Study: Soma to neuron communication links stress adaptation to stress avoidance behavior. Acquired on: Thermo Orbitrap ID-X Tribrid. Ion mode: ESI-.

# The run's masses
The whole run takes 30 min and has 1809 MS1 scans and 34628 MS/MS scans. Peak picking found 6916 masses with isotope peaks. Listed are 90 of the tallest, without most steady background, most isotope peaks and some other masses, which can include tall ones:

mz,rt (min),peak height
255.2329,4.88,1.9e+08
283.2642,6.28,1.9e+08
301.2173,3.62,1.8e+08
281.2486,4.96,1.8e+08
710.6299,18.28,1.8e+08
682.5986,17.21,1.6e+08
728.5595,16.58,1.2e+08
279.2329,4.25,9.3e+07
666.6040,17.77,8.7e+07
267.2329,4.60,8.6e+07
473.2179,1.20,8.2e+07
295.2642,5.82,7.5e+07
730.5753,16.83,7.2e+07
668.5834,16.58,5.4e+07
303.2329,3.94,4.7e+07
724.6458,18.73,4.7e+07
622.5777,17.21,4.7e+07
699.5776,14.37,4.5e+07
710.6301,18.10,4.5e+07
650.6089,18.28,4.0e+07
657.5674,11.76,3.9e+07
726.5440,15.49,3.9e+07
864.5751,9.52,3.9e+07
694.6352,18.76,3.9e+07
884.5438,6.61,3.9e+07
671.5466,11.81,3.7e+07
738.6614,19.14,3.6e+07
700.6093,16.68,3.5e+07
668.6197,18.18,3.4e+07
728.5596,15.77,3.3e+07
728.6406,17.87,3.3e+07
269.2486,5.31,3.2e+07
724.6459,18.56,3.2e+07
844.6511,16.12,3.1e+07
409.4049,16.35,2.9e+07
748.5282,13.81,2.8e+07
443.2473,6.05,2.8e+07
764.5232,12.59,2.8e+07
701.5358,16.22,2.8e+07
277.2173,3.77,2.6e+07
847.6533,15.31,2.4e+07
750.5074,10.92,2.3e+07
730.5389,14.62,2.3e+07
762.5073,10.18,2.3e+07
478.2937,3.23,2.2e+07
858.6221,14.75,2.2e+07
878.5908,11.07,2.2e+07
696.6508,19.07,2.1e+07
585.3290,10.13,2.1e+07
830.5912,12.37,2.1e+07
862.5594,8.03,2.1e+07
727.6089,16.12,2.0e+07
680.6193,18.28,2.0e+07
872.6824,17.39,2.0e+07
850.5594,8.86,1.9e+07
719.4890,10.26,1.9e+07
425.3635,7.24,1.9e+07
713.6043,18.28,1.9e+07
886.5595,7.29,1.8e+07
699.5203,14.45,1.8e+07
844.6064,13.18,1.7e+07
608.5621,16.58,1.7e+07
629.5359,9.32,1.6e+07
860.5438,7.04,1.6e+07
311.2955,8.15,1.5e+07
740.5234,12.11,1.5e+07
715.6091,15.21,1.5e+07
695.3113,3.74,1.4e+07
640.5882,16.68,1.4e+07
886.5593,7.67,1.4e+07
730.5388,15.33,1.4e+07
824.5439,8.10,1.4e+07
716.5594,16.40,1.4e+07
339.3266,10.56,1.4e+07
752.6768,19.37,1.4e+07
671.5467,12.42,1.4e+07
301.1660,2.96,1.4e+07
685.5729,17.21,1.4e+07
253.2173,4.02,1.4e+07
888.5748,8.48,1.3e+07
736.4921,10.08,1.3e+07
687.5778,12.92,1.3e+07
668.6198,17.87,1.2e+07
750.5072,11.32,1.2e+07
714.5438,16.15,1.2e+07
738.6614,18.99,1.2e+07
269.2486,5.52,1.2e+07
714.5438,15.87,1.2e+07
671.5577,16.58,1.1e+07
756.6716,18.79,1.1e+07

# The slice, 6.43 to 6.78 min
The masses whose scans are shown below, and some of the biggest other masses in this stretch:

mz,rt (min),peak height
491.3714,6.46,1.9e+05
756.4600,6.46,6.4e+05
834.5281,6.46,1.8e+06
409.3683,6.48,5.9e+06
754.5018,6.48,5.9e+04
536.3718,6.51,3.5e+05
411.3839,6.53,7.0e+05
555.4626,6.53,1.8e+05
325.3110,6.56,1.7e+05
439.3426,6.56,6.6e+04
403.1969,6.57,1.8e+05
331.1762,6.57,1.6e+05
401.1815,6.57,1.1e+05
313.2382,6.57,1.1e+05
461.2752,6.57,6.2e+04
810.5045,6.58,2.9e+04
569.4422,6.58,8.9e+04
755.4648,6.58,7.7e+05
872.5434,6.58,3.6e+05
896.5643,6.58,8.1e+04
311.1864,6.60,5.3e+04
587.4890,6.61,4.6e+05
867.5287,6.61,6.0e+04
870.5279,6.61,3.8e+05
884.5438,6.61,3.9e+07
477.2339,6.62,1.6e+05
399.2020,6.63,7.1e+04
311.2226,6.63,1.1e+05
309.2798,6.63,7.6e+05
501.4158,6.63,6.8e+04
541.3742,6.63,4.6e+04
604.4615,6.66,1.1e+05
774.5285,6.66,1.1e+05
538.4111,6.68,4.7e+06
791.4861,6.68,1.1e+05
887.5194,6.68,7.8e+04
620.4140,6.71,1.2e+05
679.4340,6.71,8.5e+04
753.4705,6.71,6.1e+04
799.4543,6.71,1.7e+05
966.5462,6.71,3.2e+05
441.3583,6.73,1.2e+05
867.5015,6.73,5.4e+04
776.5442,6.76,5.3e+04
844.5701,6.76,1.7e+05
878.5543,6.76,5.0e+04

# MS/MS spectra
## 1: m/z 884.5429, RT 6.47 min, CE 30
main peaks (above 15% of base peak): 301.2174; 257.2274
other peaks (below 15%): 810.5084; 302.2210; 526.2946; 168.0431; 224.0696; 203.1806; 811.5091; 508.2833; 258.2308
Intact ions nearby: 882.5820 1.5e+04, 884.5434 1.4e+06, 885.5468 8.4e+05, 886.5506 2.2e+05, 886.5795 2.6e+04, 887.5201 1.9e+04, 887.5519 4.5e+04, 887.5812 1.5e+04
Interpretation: phosphatidylcholine; PC 20:5_20:5; C48H76NO8P; [M+CH3COO]-.
Peak assignments: 810.5084 = C47H73NO8P- (loss of C3H6O2); 526.2946 = C27H45NO7P-; 301.2174 = C20H29O2-; 257.2274 = C19H29-; 168.0431 = C4H11NO4P-

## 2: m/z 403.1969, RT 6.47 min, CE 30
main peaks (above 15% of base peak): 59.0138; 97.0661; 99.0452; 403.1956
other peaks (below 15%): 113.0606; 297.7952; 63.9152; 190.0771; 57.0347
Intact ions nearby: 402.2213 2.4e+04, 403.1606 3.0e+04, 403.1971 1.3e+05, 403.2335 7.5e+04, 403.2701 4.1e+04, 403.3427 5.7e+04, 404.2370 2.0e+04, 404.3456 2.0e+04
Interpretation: The ion is C19H31O9-. (p = 0.99).
Peak assignments: 403.1956 = C19H31O9- precursor; 113.0606 = C6H9O2-; 99.0452 = C5H7O2-; 97.0661 = C6H9O-; 59.0138 = C2H3O2-; 57.0347 = C3H5O-

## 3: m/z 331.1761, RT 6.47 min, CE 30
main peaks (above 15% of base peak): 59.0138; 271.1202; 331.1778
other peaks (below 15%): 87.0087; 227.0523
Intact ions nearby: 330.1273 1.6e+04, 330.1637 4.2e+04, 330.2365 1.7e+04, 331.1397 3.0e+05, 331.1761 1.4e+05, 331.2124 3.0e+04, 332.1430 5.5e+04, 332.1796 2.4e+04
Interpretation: The ion is C16H27O7-. (p = 0.98).
Peak assignments: 331.1778 = C16H27O7- precursor; 87.0087 = C3H3O3-; 59.0138 = C2H3O2-

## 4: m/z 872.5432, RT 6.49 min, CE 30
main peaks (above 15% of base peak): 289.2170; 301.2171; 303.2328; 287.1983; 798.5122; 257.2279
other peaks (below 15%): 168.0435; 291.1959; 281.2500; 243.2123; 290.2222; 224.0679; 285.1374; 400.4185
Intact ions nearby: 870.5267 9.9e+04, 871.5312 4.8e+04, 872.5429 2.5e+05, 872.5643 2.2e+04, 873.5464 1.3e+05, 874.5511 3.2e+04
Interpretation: [M+CH3COO]- of PC 19:4_20:5, C47H76NO8P (rule-based lipid annotation).
Peak assignments: 303.2328 = C20H31O2-; 301.2171 = C20H29O2-; 291.1959 = C18H27O3-; 289.2170 = C19H29O2-; 257.2279 = C19H29-; 243.2123 = C18H27-; 168.0435 = C4H11NO4P-

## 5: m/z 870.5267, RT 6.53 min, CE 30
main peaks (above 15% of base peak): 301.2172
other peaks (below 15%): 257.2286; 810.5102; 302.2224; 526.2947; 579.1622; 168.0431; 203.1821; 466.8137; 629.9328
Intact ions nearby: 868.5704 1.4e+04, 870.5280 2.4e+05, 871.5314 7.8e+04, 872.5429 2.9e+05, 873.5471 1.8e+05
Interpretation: Elutes with scan 1, and together they fit one molecule, C48H76NO8P, as [M+CH3COO]- there and [M+HCOO]- here. Level 3: PC 20:5_20:5 | C48H76NO8P | [M+HCOO]-.
Peak assignments: 810.5102 = C47H73NO8P- (loss of C2H4O2); 526.2947 = C27H45NO7P-; 301.2172 = C20H29O2-; 168.0431 = C4H11NO4P-

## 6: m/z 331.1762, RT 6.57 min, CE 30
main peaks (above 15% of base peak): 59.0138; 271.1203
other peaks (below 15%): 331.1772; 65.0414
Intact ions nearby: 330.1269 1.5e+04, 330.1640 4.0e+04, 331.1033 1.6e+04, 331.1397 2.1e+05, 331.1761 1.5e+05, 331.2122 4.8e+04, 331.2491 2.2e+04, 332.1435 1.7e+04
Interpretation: The ion is C16H27O7-. A better scan would help confirm this. (p = 0.96) The spectrum may be mixed.
Peak assignments: 331.1772 = C16H27O7- precursor; 59.0138 = C2H3O2-

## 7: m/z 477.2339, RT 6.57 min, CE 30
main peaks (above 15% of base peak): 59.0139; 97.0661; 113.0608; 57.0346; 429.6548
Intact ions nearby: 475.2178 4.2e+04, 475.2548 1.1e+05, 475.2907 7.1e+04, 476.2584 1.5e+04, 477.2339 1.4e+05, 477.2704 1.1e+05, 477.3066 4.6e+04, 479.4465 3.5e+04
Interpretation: Tentative composition C22H37O11-. (p = 0.68) The spectrum may be mixed.
Peak assignments: 113.0608 = C6H9O2-; 97.0661 = C6H9O-; 59.0139 = C2H3O2-; 57.0346 = C3H5O-

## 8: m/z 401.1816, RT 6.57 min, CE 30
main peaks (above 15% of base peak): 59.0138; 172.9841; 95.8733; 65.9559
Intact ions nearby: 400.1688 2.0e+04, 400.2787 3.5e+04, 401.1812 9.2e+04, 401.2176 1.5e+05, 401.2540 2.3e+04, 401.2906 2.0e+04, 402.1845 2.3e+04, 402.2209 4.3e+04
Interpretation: The ion is C19H29O9-. A better scan would help confirm this. (p = 0.96) The spectrum may be mixed.
Peak assignments: 59.0138 = C2H3O2-

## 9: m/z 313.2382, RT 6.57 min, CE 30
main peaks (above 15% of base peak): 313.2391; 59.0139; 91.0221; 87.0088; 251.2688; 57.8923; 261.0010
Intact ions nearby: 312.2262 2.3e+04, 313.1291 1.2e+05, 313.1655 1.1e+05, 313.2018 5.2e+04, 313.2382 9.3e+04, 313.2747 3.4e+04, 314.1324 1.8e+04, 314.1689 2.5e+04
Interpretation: The ion is C18H33O4-. A better scan would help confirm this. (p = 0.97) The spectrum may be mixed.
Peak assignments: 313.2391 = C18H33O4- precursor; 87.0088 = C3H3O3-; 59.0139 = C2H3O2-

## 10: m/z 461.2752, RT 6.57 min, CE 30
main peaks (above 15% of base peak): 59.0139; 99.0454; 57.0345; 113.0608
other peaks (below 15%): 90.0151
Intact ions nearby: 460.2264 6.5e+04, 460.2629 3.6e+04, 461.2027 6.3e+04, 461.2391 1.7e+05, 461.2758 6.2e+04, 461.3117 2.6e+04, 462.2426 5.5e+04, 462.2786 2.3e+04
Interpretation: Tentative composition C23H41O9-. Another ion of the same compound would help confirm this. (p = 0.62) The spectrum may be mixed.
Peak assignments: 113.0608 = C6H9O2-; 99.0454 = C5H7O2-; 59.0139 = C2H3O2-; 57.0345 = C3H5O-

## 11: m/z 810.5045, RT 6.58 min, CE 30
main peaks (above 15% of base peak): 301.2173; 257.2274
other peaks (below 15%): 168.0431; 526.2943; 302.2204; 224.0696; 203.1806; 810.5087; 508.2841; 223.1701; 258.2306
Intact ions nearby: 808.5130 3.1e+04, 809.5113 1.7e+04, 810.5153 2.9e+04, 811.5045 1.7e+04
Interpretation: No confident formula. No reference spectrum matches. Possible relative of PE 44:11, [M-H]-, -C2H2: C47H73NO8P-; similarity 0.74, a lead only.

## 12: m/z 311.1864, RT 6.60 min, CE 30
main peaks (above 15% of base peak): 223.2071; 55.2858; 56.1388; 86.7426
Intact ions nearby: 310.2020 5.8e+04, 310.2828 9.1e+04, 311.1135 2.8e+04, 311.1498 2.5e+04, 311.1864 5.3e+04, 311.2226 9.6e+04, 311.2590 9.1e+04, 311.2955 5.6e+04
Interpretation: The ion is C17H27O5-. A better scan would help confirm this. The spectrum may be mixed.

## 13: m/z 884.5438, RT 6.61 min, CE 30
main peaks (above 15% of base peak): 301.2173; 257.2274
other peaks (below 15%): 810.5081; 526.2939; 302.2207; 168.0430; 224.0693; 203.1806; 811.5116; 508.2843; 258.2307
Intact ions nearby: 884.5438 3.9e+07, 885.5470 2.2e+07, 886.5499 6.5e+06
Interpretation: Level 3: PC 20:5_20:5 | C48H76NO8P | [M+CH3COO]-.
Peak assignments: 810.5081 = C47H73NO8P- (loss of C3H6O2); 526.2939 = C27H45NO7P-; 301.2173 = C20H29O2-; 257.2274 = C19H29-; 168.0430 = C4H11NO4P-

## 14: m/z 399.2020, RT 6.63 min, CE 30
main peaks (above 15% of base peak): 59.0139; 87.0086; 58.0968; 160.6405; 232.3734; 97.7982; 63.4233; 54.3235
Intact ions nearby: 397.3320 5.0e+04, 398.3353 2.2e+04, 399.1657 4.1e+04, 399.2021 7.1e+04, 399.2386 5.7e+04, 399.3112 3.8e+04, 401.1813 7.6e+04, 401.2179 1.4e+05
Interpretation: Tentative composition C20H31O8-. Some main peaks are unassigned, so the spectrum may be mixed. The spectrum may be mixed.

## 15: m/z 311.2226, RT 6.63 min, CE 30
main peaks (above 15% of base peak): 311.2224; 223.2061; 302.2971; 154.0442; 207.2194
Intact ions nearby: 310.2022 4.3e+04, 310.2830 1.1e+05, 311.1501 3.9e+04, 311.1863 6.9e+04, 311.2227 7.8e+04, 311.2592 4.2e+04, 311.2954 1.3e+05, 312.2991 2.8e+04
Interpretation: Tentative composition C18H31O4-. The spectrum may be mixed.

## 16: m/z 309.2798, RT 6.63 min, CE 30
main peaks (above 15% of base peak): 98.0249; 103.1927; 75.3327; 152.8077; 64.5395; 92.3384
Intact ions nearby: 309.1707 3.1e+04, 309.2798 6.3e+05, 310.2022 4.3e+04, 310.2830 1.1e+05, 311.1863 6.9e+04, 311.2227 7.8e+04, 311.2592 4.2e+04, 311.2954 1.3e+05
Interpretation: Tentative composition C20H37O2-. A better scan would help confirm this. Some main peaks are unassigned, so the spectrum may be mixed.

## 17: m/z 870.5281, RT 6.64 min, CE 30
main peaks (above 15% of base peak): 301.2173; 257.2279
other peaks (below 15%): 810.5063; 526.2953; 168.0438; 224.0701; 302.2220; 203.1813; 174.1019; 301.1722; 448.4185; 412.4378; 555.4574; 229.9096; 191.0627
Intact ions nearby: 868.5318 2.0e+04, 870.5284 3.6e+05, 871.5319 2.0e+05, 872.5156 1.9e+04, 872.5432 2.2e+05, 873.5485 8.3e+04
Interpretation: Appears at about the same time as scan 1, and the two masses fit one molecule, C48H76NO8P, as [M+CH3COO]- there and [M+HCOO]- here. Fragments are those of a phosphatidylcholine. Mass fits PC 20:5_20:5, C48H76NO8P, as [M+HCOO]-.
Peak assignments: 810.5063 = C47H73NO8P- (loss of C2H4O2); 526.2953 = C27H45NO7P-; 301.2173 = C20H29O2-; 257.2279 = C19H29-; 224.0701 = C7H15NO5P-; 203.1813 = C15H23-; 168.0438 = C4H11NO4P-

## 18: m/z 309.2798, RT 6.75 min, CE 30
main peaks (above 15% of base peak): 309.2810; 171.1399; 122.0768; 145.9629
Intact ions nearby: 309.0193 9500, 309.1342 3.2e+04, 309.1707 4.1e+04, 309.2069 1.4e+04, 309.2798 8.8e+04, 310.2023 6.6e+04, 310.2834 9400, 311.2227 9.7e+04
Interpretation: The ion is C20H37O2-. The spectrum may be mixed.

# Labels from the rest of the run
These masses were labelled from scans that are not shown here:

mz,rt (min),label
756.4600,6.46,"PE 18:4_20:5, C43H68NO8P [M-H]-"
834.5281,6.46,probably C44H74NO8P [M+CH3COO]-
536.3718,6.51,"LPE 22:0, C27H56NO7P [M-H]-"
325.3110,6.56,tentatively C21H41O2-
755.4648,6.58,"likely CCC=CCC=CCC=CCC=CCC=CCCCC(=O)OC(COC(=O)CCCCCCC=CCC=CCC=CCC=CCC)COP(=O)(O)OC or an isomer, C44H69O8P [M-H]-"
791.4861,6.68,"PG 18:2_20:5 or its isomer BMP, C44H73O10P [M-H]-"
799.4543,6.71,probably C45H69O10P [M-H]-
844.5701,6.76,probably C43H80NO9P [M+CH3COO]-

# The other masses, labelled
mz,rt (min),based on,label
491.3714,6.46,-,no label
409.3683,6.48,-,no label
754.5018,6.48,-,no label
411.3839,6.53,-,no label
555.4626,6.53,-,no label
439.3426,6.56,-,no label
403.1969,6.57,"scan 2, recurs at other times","C19H31O9- (perhaps background, or a peak's tail)"
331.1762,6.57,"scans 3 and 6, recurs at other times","C16H27O7- (perhaps background, or a peak's tail)"
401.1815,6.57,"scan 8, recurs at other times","probably C19H29O9- (the spectrum may be mixed) (perhaps background, or a peak's tail)"
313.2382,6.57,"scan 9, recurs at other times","probably C18H33O4- (the spectrum may be mixed) (perhaps background, or a peak's tail)"
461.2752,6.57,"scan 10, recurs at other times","tentatively C23H41O9- (the spectrum may be mixed) (perhaps background, or a peak's tail)"
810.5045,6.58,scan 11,no label
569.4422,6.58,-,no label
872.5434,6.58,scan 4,"PC 19:4_20:5, C47H76NO8P [M+CH3COO]-"
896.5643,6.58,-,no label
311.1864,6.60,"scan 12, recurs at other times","probably C17H27O5- (the spectrum may be mixed) (perhaps background, or a peak's tail)"
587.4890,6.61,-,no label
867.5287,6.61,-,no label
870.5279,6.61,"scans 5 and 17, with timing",probably [M+HCOO]- of the molecule that gives 884.5438 (PC 20:5_20:5)
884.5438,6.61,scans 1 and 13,"PC 20:5_20:5, C48H76NO8P [M+CH3COO]-"
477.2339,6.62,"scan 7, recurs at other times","tentatively C22H37O11- (the spectrum may be mixed) (perhaps background, or a peak's tail)"
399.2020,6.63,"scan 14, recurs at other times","tentatively C20H31O8- (the spectrum may be mixed) (perhaps background, or a peak's tail)"
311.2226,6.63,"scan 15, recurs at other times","tentatively C18H31O4- (the spectrum may be mixed) (perhaps background, or a peak's tail)"
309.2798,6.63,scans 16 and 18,tentatively C20H37O2- (the spectrum may be mixed)
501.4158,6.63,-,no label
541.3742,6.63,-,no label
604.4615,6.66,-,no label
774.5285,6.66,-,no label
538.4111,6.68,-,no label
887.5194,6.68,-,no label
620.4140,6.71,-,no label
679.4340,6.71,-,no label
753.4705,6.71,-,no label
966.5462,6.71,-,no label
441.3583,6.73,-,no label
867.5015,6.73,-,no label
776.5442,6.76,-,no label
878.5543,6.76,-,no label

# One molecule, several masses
- At 6.61 min, 2 masses probably come from one molecule, PC 20:5_20:5 (C48H76NO8P): 884.5438 [M+CH3COO]- and 870.5279 [M+HCOO]-.